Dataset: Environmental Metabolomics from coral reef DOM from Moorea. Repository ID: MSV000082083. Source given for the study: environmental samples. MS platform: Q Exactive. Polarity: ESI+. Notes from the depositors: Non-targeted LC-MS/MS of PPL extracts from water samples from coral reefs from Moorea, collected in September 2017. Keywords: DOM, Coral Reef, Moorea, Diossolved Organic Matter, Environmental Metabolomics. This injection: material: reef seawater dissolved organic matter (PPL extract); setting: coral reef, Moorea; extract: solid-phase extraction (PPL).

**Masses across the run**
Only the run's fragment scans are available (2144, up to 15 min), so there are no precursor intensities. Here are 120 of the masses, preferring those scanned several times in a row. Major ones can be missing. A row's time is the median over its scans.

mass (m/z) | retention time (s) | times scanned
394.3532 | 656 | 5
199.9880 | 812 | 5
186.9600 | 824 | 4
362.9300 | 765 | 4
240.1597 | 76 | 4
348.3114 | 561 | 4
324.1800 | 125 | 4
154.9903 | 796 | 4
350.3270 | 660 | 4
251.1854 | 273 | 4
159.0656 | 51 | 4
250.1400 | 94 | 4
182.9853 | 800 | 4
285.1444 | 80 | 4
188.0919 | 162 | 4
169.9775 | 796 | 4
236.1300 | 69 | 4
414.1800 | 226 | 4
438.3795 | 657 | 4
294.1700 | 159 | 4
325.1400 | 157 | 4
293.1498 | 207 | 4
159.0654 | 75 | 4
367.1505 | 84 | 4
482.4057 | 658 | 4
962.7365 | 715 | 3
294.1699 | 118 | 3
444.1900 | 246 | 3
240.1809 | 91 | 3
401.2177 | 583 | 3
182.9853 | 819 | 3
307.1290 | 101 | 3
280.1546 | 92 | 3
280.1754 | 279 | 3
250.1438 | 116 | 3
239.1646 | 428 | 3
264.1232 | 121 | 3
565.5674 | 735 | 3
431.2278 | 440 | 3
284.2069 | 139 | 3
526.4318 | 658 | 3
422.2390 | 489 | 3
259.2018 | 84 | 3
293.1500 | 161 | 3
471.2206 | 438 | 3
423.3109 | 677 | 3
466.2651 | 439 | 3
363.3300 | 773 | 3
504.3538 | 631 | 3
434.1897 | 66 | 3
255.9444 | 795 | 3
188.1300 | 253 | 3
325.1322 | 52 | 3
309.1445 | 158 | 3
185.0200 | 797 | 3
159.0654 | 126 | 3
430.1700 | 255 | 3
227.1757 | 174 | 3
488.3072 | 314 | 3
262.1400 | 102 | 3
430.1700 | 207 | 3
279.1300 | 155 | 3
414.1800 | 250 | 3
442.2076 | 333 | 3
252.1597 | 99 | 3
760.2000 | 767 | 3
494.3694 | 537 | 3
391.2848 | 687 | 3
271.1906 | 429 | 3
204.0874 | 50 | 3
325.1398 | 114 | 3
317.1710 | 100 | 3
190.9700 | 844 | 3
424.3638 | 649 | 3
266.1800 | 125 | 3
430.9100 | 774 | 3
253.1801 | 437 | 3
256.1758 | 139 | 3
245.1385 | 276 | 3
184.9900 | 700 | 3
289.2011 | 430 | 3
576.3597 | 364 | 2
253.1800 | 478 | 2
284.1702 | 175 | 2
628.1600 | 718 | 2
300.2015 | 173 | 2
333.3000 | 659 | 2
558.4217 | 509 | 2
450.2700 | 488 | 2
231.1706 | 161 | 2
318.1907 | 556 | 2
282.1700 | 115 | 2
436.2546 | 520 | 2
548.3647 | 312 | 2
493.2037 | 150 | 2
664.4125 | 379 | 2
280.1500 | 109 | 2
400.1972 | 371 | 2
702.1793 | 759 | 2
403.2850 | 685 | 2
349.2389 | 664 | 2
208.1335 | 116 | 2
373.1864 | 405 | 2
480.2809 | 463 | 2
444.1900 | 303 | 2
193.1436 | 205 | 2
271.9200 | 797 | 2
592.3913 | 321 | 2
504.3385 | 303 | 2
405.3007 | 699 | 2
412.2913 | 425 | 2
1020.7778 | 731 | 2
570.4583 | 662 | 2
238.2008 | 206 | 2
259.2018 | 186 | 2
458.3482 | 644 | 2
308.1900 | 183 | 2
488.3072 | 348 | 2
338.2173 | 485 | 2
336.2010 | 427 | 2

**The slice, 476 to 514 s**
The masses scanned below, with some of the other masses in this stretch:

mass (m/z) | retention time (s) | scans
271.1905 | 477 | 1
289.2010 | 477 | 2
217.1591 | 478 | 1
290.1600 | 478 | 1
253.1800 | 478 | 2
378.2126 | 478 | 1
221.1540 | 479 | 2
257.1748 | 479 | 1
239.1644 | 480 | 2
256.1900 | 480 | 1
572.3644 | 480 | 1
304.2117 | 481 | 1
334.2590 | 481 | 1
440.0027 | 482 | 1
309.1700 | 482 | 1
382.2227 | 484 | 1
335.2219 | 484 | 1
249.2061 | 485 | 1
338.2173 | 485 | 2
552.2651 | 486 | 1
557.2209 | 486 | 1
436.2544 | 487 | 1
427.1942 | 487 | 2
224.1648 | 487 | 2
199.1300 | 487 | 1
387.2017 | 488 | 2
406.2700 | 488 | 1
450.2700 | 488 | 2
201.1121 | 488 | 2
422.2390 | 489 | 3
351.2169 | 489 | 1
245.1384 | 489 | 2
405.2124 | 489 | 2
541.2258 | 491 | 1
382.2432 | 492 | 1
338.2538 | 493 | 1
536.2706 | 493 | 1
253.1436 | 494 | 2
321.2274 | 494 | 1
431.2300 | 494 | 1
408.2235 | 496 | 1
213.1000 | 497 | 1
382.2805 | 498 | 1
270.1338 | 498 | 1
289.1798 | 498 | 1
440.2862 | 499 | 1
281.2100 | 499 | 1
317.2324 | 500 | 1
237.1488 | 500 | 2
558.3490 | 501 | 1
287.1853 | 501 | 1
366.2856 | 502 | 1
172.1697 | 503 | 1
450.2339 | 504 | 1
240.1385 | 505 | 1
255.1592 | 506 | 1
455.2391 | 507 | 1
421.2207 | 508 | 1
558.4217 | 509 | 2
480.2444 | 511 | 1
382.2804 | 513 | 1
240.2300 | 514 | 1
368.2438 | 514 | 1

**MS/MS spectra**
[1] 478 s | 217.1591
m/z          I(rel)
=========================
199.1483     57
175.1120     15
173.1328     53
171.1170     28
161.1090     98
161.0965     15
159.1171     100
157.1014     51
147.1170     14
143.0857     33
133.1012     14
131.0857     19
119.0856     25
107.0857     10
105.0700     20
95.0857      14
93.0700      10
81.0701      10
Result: Ion formula C15H21O+; adduct and structure open.
Annotated peaks:
81.0701 C6H9+ (C9H12O lost)
93.0700 C7H9+ (C8H12O lost)
95.0857 C7H11+ (C8H10O lost)
105.0700 C8H9+ (C7H12O lost)
107.0857 C8H11+ (C7H10O lost)
119.0856 C9H11+ (C6H10O lost)
131.0857 C10H11+ (C5H10O lost)
133.1012 C10H13+ (C5H8O lost)
143.0857 C11H11+ (C4H10O lost)
147.1170 C11H15+ (C4H6O lost)
157.1014 C12H13+ (C3H8O lost)
159.1171 C12H15+ (C3H6O lost)
161.0965 C11H13O+ (C4H8 lost)
171.1170 C13H15+ (C2H6O lost)
173.1328 C13H17+ (C2H4O lost)
175.1120 C12H15O+ (C3H6 lost)
199.1483 C15H19+ (H2O lost)

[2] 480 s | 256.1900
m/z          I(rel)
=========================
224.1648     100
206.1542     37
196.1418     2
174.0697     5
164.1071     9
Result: Likely formula C14H25NO3 ([M+H]+, ion C14H26NO3+).
Annotated peaks:
206.1542 C13H20NO+
224.1648 C13H22NO2+ (CH4O lost)

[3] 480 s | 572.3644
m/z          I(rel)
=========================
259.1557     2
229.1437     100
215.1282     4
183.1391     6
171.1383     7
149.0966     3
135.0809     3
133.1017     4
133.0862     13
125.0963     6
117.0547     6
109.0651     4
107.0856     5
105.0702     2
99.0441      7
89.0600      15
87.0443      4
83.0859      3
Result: Likely formula C26H50O12 ([M+NH4]+, ion C26H54NO12+).
Annotated peaks:
87.0443 C4H7O2+
89.0600 C4H9O2+
99.0441 C5H7O2+
107.0856 C8H11+
109.0651 C7H9O+
117.0547 C5H9O3+
125.0963 C8H13O+
133.0862 C6H13O3+
133.1017 C10H13+
171.1383 C10H19O2+
183.1391 C11H19O2+
229.1437 C12H21O4+
Candidates for C26H50O12 [M+NH4]+, with the chance of each:
0.10 O=C(CCCCCCCCC(=O)OCCOCCOCCOCCO)OCCOCCOCCOCCO
0.08 O=C(O)CCCCCCCCC(=O)OCCOCCOCCOCCOCCOCCOCCOCCO (in silico)
0.06 COC(=O)CCCCCCCC(=O)OCCOCCOCCOCCOCCOCCOCCOCCO (in silico)
0.76 other

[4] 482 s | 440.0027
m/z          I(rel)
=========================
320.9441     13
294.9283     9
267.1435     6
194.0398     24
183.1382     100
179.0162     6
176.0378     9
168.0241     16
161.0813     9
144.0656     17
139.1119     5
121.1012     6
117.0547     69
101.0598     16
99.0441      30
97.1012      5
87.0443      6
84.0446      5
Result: Small ions: 161.0813 C7H13O4+, 144.0656 C6H10NO3+, 139.1119 C9H15O+, 121.1012 C9H13+, 117.0547 C5H9O3+, 101.0598 C5H9O2+, 99.0441 C5H7O2+, 97.1012 C7H13+, 87.0443 C4H7O2+, 84.0446 C4H6NO+.

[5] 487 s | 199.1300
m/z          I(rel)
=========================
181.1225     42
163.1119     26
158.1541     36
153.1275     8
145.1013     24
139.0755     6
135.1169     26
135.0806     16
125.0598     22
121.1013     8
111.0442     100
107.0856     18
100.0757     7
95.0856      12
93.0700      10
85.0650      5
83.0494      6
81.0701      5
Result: Small ions: 125.0598 C7H9O2+.

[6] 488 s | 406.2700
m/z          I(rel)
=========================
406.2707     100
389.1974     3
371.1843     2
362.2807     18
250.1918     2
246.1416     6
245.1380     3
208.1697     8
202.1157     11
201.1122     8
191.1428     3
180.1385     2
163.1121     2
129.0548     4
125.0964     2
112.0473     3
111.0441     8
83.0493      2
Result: Losses from the precursor: CO2 to 362.2807. Small ions: 163.1121 C11H15O+, 129.0548 C6H9O3+, 125.0964 C8H13O+, 111.0441 C6H7O2+, 83.0493 C5H7O+.

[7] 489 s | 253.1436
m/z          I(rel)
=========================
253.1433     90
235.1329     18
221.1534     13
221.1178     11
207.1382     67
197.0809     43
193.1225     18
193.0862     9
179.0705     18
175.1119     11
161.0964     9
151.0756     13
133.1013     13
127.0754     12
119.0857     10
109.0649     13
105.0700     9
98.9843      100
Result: Likely formula C14H20O4 ([M+H]+, ion C14H21O4+).
Annotated peaks:
105.0700 C8H9+ (C6H12O4 lost)
109.0649 C7H9O+ (C7H12O3 lost)
119.0857 C9H11+ (C5H10O4 lost)
127.0754 C7H11O2+ (C7H10O2 lost)
133.1013 C10H13+ (C4H8O4 lost)
151.0756 C9H11O2+ (C5H10O2 lost)
161.0964 C11H13O+ (C3H8O3 lost)
175.1119 C12H15O+ (C2H6O3 lost)
179.0705 C10H11O3+ (C4H10O lost)
193.0862 C11H13O3+ (C3H8O lost)
193.1225 C12H17O2+ (C2H4O2 lost)
197.0809 C10H13O4+ (C4H8 lost)
207.1382 C13H19O2+ (CH2O2 lost)
221.1178 C13H17O3+ (CH4O lost)
235.1329 C14H19O3+ (H2O lost)
253.1433 C14H21O4+ (precursor)

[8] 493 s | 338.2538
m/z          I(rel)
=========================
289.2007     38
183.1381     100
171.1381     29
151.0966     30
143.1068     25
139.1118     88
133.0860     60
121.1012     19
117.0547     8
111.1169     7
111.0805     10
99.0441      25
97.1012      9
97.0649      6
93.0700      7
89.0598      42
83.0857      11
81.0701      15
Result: Likely formula C16H32O6 ([M+NH4]+, ion C16H36NO6+). Likely class: Fatty Acyls.
Annotated peaks:
81.0701 C6H9+
83.0857 C6H11+
89.0598 C4H9O2+
93.0700 C7H9+
97.0649 C6H9O+
97.1012 C7H13+
99.0441 C5H7O2+
111.0805 C7H11O+
111.1169 C8H15+
117.0547 C5H9O3+
121.1012 C9H13+
133.0860 C6H13O3+
139.1118 C9H15O+
143.1068 C8H15O2+
151.0966 C6H15O4+ (C10H21NO2 lost)
171.1381 C10H19O2+
183.1381 C11H19O2+
289.2007 C15H29O5+

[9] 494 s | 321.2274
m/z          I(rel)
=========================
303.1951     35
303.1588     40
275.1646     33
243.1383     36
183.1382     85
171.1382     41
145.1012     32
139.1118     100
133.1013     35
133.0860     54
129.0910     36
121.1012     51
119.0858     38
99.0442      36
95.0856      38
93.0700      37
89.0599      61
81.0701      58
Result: Comes out with scan 8, and the two masses fit one molecule, C16H32O6, as [M+NH4]+ there and [M+H]+ here. So this ion is probably C16H33O6+.
Annotated peaks:
81.0701 C6H9+
89.0599 C4H9O2+
93.0700 C7H9+
95.0856 C7H11+
99.0442 C5H7O2+
119.0858 C9H11+
121.1012 C9H13+
129.0910 C7H13O2+ (C9H20O4 lost)
133.0860 C6H13O3+ (C10H20O3 lost)
133.1013 C10H13+
139.1118 C9H15O+
145.1012 C11H13+
171.1382 C10H19O2+ (C6H14O4 lost)

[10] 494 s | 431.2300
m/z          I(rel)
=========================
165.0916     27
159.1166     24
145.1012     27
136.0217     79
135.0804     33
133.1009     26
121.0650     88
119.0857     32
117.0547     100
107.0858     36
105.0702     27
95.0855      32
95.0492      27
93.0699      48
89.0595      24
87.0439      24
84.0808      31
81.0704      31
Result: Small ions: 165.0916 C10H13O2+, 159.1166 C12H15+, 145.1012 C11H13+, 135.0804 C9H11O+, 133.1009 C10H13+, 121.0650 C8H9O+, 119.0857 C9H11+, 117.0547 C5H9O3+, 107.0858 C8H11+, 105.0702 C8H9+, 95.0855 C7H11+, 95.0492 C6H7O+, 93.0699 C7H9+, 89.0595 C4H9O2+, 87.0439 C4H7O2+, 84.0808 C5H10N+, 81.0704 C6H9+. Often a marker: 89.0595 (polyethylene glycol unit), 84.0808 (lysine or pipecolate immonium); isomers are possible.

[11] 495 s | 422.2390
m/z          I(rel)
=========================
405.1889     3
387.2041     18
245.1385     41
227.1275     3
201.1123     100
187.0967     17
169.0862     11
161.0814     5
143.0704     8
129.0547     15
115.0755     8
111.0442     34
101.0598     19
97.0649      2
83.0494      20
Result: Likely formula C19H32O9 ([M+NH4]+, ion C19H36NO9+).
Annotated peaks:
83.0494 C5H7O+
101.0598 C5H9O2+
111.0442 C6H7O2+
115.0755 C6H11O2+
129.0547 C6H9O3+
143.0704 C7H11O3+
161.0814 C7H13O4+
169.0862 C9H13O3+
187.0967 C9H15O4+
201.1123 C10H17O4+
245.1385 C12H21O5+ (C7H15NO4 lost)

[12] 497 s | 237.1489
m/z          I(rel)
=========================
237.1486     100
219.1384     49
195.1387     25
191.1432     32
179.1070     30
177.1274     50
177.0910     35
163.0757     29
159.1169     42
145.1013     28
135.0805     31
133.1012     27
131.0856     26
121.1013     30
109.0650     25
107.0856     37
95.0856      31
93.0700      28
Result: Likely formula C14H20O3 ([M+H]+, ion C14H21O3+).
Annotated peaks:
93.0700 C7H9+ (C7H12O3 lost)
95.0856 C7H11+ (C7H10O3 lost)
107.0856 C8H11+ (C6H10O3 lost)
109.0650 C7H9O+ (C7H12O2 lost)
121.1013 C9H13+ (C5H8O3 lost)
131.0856 C10H11+ (C4H10O3 lost)
133.1012 C10H13+ (C4H8O3 lost)
135.0805 C9H11O+ (C5H10O2 lost)
145.1013 C11H13+ (C3H8O3 lost)
159.1169 C12H15+ (C2H6O3 lost)
163.0757 C10H11O2+ (C4H10O lost)
177.0910 C11H13O2+ (C3H8O lost)
177.1274 C12H17O+ (C2H4O2 lost)
179.1070 C11H15O2+ (C3H6O lost)
191.1432 C13H19O+ (CH2O2 lost)
195.1387 C12H19O2+ (C2H2O lost)
219.1384 C14H19O2+ (H2O lost)
237.1486 C14H21O3+ (precursor)
Candidates for C14H20O3 [M+H]+, with the chance of each:
0.09 CC(=O)C=C(C)C12OOC(C=C1C)CC2(C)C
0.04 foedanolide, CCCCC1C(=O)C(C)=C(C)C12CCC(=O)O2
0.87 other

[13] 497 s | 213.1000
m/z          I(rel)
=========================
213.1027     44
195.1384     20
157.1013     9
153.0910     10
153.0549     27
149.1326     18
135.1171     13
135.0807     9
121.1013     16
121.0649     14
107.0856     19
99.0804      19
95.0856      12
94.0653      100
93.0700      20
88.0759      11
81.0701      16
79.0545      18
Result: Likely formula C13H12N2O ([M+H]+, ion C13H13N2O+).
Annotated peaks:
79.0545 C6H7+ (C7H6N2O lost)
81.0701 C6H9+ (C7H4N2O lost)
93.0700 C7H9+ (C6H4N2O lost)
94.0653 C6H8N+ (C7H5NO lost)
121.0649 C8H9O+ (C5H4N2 lost)
135.0807 C9H11O+ (C4H2N2 lost)
157.1013 C12H13+ (CN2O lost)
213.1027 C13H13N2O+ (precursor)

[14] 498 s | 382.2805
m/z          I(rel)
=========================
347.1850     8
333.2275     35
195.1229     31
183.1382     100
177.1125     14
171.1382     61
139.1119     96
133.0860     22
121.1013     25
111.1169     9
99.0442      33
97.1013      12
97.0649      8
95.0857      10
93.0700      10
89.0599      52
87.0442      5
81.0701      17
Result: Likely formula C18H36O7 ([M+NH4]+, ion C18H40NO7+). Likely class: Fatty Acyls.
Annotated peaks:
81.0701 C6H9+
87.0442 C4H7O2+
89.0599 C4H9O2+
93.0700 C7H9+
95.0857 C7H11+
97.0649 C6H9O+
97.1013 C7H13+
99.0442 C5H7O2+
111.1169 C8H15+
121.1013 C9H13+
133.0860 C6H13O3+
139.1119 C9H15O+
171.1382 C10H19O2+
177.1125 C8H17O4+
183.1382 C11H19O2+
195.1229 C8H19O5+ (C10H21NO2 lost)
333.2275 C17H33O6+

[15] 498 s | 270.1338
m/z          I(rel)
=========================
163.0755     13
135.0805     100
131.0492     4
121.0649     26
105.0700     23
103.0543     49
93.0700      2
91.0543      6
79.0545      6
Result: Ion formula C13H20NO5+; adduct and structure open.
Annotated peaks:
79.0545 C6H7+ (C7H13NO5 lost)
91.0543 C7H7+ (C6H13NO5 lost)
103.0543 C8H7+ (C5H13NO5 lost)
105.0700 C8H9+ (C5H11NO5 lost)
121.0649 C8H9O+ (C5H11NO4 lost)
135.0805 C9H11O+ (C4H9NO4 lost)
163.0755 C10H11O2+ (C3H9NO3 lost)

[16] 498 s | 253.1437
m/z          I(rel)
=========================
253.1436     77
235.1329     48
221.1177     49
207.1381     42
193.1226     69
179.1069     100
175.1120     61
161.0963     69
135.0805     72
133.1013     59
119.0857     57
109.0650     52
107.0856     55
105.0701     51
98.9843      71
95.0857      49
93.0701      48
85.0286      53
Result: Ion formula C14H21O4+; adduct and structure open.
Annotated peaks:
85.0286 C4H5O2+ (C10H16O2 lost)
93.0701 C7H9+ (C7H12O4 lost)
95.0857 C7H11+ (C7H10O4 lost)
105.0701 C8H9+ (C6H12O4 lost)
107.0856 C8H11+ (C6H10O4 lost)
109.0650 C7H9O+ (C7H12O3 lost)
119.0857 C9H11+ (C5H10O4 lost)
133.1013 C10H13+ (C4H8O4 lost)
135.0805 C9H11O+ (C5H10O3 lost)
161.0963 C11H13O+ (C3H8O3 lost)
175.1120 C12H15O+ (C2H6O3 lost)
179.1069 C11H15O2+ (C3H6O2 lost)
193.1226 C12H17O2+ (C2H4O2 lost)
207.1381 C13H19O2+ (CH2O2 lost)
221.1177 C13H17O3+ (CH4O lost)
235.1329 C14H19O3+ (H2O lost)
253.1436 C14H21O4+ (precursor)

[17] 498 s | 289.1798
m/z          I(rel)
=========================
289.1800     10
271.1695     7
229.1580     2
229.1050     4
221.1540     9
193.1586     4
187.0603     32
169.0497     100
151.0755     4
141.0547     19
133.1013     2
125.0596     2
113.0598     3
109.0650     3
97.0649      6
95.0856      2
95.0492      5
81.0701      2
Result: Ion formula C18H25O3+; adduct and structure open. A better scan would help confirm this. Much of the strong signal is not assigned to this ion.

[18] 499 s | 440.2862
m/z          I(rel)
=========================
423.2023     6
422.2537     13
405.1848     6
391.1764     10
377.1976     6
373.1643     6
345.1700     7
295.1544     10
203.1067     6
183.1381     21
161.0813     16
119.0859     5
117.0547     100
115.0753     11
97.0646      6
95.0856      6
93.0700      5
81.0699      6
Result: Best ion formula, uncertain: C20H42NO9+.
Annotated peaks:
81.0699 C6H9+
93.0700 C7H9+
95.0856 C7H11+
97.0646 C6H9O+
115.0753 C6H11O2+
117.0547 C5H9O3+
119.0859 C9H11+
161.0813 C7H13O4+
183.1381 C11H19O2+
203.1067 C13H15O2+

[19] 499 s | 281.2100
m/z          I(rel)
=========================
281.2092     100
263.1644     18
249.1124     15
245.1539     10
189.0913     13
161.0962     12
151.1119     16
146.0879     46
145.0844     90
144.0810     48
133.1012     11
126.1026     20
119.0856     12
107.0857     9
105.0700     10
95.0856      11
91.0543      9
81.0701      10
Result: Small ions: 151.1119 C10H15O+, 133.1012 C10H13+, 126.1026 C6H12N3+, 119.0856 C9H11+, 107.0857 C8H11+, 105.0700 C8H9+, 95.0856 C7H11+, 91.0543 C7H7+, 81.0701 C6H9+.

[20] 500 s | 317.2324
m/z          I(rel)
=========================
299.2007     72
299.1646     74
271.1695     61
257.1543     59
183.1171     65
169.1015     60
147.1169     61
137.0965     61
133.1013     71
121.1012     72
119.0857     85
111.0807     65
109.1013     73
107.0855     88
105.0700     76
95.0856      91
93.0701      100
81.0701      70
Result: Likely formula C17H32O5 ([M+H]+, ion C17H33O5+). A better scan would help confirm this.
Annotated peaks:
81.0701 C6H9+
93.0701 C7H9+
95.0856 C7H11+
105.0700 C8H9+
107.0855 C8H11+
109.1013 C8H13+
111.0807 C7H11O+
119.0857 C9H11+
121.1012 C9H13+
133.1013 C10H13+
137.0965 C9H13O+
147.1169 C11H15+
169.1015 C13H13+

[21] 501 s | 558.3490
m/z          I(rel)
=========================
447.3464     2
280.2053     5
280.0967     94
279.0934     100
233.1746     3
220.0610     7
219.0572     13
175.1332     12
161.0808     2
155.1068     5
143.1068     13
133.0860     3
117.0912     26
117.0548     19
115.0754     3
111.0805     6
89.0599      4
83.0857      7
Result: Likely formula C25H48O12 ([M+NH4]+, ion C25H52NO12+).

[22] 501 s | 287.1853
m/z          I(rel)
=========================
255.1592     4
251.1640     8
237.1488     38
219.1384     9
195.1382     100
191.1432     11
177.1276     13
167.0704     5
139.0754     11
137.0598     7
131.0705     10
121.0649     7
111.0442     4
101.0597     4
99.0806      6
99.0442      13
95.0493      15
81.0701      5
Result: Best ion formula, uncertain: C15H27O5+.
Annotated peaks:
81.0701 C6H9+
95.0493 C6H7O+ (C9H20O4 lost)
99.0442 C5H7O2+ (C10H20O3 lost)
99.0806 C6H11O+ (C9H16O4 lost)
121.0649 C8H9O+
131.0705 C6H11O3+ (C9H16O2 lost)
137.0598 C8H9O2+
139.0754 C8H11O2+ (C7H16O3 lost)
177.1276 C12H17O+
191.1432 C13H19O+
195.1382 C12H19O2+ (C3H8O3 lost)
219.1384 C14H19O2+
237.1488 C14H21O3+
251.1640 C15H23O3+ (2 H2O lost)
255.1592 C14H23O4+ (CH4O lost)

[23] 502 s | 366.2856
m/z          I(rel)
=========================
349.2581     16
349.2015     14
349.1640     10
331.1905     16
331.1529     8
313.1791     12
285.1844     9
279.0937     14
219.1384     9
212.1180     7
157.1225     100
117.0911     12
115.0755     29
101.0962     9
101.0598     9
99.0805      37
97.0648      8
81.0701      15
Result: Likely formula C18H36O6 ([M+NH4]+, ion C18H40NO6+).
Annotated peaks:
81.0701 C6H9+
97.0648 C6H9O+
99.0805 C6H11O+
101.0598 C5H9O2+
101.0962 C6H13O+
115.0755 C6H11O2+
117.0911 C6H13O2+
157.1225 C9H17O2+
349.2581 C18H37O6+ (NH3 lost)

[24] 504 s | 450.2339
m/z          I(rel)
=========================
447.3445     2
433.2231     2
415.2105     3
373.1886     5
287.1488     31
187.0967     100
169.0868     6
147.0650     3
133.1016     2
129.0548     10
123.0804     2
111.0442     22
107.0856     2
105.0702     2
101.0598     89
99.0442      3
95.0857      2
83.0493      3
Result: Likely formula C20H32O10 ([M+NH4]+, ion C20H36NO10+). Likely class: Carboxylic acids and derivatives.
Annotated peaks:
101.0598 C5H9O2+
111.0442 C6H7O2+
129.0548 C6H9O3+
169.0868 C9H13O3+
187.0967 C9H15O4+
287.1488 C14H23O6+ (C6H13NO4 lost)

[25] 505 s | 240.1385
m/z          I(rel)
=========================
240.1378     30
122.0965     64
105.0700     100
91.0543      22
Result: Likely 2-phenyl-N-(2-phenylethyl)acetamide, O=C(Cc1ccccc1)NCCc1ccccc1 (C16H17NO, [M+H]+).
Annotated peaks:
91.0543 C7H7+ benzyl/tropylium
105.0700 C8H9+ (*CCc1ccccc1)
122.0965 C8H12N+ (*NCCc1ccccc1)
240.1378 C16H18NO+ (precursor)
Candidates for C16H17NO [M+H]+, with the chance of each:
0.72 2-phenyl-N-(2-phenylethyl)acetamide, O=C(Cc1ccccc1)NCCc1ccccc1
0.28 other

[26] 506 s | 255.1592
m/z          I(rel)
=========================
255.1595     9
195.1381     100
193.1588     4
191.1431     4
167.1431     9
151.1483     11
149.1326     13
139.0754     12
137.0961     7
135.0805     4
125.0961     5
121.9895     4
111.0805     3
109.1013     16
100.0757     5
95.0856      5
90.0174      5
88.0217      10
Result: Likely formula C14H22O4 ([M+H]+, ion C14H23O4+).
Annotated peaks:
95.0856 C7H11+ (C7H12O4 lost)
109.1013 C8H13+ (C6H10O4 lost)
125.0961 C8H13O+ (C6H10O3 lost)
135.0805 C9H11O+ (C5H12O3 lost)
137.0961 C9H13O+ (C5H10O3 lost)
139.0754 C8H11O2+ (C6H12O2 lost)
149.1326 C11H17+ (C3H6O4 lost)
151.1483 C11H19+ (C3H4O4 lost)
167.1431 C11H19O+ (C3H4O3 lost)
191.1431 C13H19O+ (CH2O2 + H2O lost)
195.1381 C12H19O2+ (C2H4O2 lost)
255.1595 C14H23O4+ (precursor)

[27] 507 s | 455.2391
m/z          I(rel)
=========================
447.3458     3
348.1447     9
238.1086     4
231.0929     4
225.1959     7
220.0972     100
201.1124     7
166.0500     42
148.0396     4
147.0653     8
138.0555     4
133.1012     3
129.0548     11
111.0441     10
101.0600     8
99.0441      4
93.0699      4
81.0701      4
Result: Likely formula C22H31NO8 ([M+NH4]+, ion C22H35N2O8+).
Annotated peaks:
101.0600 C5H9O2+
111.0441 C6H7O2+
129.0548 C6H9O3+
147.0653 C6H11O4+
148.0396 C8H6NO2+
166.0500 C8H8NO3+
201.1124 C10H17O4+
220.0972 C12H14NO3+
225.1959 C13H25N2O+
231.0929 C16H11N2+

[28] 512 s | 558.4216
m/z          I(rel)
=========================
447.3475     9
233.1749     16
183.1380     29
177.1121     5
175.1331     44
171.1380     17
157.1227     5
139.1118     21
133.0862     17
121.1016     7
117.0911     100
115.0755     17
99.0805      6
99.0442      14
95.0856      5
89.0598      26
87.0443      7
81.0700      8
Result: Likely formula C27H56O10 ([M+NH4]+, ion C27H60NO10+). Likely class: Organooxygen compounds.
Annotated peaks:
81.0700 C6H9+
87.0443 C4H7O2+
89.0598 C4H9O2+
95.0856 C7H11+
99.0442 C5H7O2+
99.0805 C6H11O+
115.0755 C6H11O2+
117.0911 C6H13O2+
121.1016 C9H13+
133.0862 C6H13O3+
139.1118 C9H15O+
157.1227 C9H17O2+
171.1380 C10H19O2+
175.1331 C9H19O3+
177.1121 C8H17O4+
183.1380 C11H19O2+
233.1749 C12H25O4+

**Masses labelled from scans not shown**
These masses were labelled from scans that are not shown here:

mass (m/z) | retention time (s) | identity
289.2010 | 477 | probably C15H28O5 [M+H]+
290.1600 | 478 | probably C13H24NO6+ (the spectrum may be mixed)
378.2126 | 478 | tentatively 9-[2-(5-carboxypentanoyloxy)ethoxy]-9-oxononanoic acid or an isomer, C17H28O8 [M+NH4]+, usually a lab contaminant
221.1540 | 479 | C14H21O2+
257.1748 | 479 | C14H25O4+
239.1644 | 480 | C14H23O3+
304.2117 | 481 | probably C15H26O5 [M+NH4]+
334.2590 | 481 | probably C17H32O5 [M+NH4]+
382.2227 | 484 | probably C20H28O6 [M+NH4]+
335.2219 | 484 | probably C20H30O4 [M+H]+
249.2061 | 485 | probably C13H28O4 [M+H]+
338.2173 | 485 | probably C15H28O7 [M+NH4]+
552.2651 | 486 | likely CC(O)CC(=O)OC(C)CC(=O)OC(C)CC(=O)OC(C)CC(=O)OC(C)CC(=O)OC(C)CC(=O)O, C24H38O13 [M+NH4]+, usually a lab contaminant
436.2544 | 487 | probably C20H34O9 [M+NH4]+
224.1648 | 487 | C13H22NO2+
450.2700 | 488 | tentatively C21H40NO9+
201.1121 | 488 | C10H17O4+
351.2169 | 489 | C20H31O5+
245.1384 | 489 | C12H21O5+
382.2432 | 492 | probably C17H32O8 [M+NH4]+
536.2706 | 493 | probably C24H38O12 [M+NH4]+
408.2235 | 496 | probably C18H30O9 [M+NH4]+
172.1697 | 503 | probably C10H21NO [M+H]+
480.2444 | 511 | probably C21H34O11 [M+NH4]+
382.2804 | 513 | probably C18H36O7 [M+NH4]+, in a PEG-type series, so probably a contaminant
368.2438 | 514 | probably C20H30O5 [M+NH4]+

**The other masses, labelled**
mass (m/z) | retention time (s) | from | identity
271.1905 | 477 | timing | probably [M+H-H2O]+ of the molecule that gives 289.2010 (C15H28O5)
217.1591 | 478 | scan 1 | C15H21O+
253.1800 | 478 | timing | probably [M+H-2H2O]+ of the molecule that gives 289.2010 (C15H28O5)
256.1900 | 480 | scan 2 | probably C14H25NO3 [M+H]+
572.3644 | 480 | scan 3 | probably C26H50O12 [M+NH4]+
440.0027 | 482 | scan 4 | unlabelled
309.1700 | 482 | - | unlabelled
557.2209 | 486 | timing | probably [M+Na]+ of the molecule that gives 552.2651 (C24H38O13), usually a lab contaminant
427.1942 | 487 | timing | probably [M+Na]+ of the molecule that gives 422.2390 (C19H32O9)
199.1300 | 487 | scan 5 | unlabelled
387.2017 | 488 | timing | probably [M+H-H2O]+ of the molecule that gives 422.2390 (C19H32O9)
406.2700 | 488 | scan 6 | unlabelled
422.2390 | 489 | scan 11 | probably C19H32O9 [M+NH4]+
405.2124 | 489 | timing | probably [M+H]+ of the molecule that gives 422.2390 (C19H32O9)
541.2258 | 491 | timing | probably [M+Na]+ of the molecule that gives 536.2706 (C24H38O12)
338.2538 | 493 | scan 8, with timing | probably [M+NH4]+ of the molecule that gives 321.2274 (C16H32O6)
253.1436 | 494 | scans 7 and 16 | probably C14H20O4 [M+H]+
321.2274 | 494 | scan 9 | probably C16H32O6 [M+H]+
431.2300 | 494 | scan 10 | unlabelled
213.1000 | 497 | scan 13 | probably C13H12N2O [M+H]+
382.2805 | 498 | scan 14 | probably C18H36O7 [M+NH4]+, in a PEG-type series, so probably a contaminant
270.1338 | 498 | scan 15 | C13H20NO5+
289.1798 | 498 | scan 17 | probably C18H25O3+ (the spectrum may be mixed)
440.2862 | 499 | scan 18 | tentatively C20H42NO9+
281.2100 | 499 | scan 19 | unlabelled
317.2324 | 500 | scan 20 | probably C17H32O5 [M+H]+
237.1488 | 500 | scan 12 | probably C14H20O3 [M+H]+
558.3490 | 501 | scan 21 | probably C25H48O12 [M+NH4]+
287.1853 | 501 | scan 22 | tentatively C15H27O5+
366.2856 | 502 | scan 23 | probably C18H36O6 [M+NH4]+
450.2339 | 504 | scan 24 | probably C20H32O10 [M+NH4]+
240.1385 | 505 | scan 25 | likely 2-phenyl-N-(2-phenylethyl)acetamide, C16H17NO [M+H]+
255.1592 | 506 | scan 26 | probably C14H22O4 [M+H]+
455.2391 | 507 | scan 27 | probably C22H31NO8 [M+NH4]+
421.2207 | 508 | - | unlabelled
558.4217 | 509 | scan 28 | probably C27H56O10 [M+NH4]+
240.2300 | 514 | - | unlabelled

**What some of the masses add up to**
- At 477 s, 3 masses probably come from one molecule, C15H28O5: 289.2010 [M+H]+, 271.1905 [M+H-H2O]+ and 253.1800 [M+H-2H2O]+.
- At 486 s, 2 masses probably come from one molecule, likely CC(O)CC(=O)OC(C)CC(=O)OC(C)CC(=O)OC(C)CC(=O)OC(C)CC(=O)OC(C)CC(=O)O (C24H38O13), usually a lab contaminant: 552.2651 [M+NH4]+ and 557.2209 [M+Na]+.
- At 489 s, 4 masses probably come from one molecule, C19H32O9: 422.2390 [M+NH4]+, 405.2124 [M+H]+, 427.1942 [M+Na]+ and 387.2017 [M+H-H2O]+.
- At 493 s, 2 masses probably come from one molecule, C24H38O12: 536.2706 [M+NH4]+ and 541.2258 [M+Na]+.
- At 494 s, 2 masses probably come from one molecule, C16H32O6: 321.2274 [M+H]+ and 338.2538 [M+NH4]+.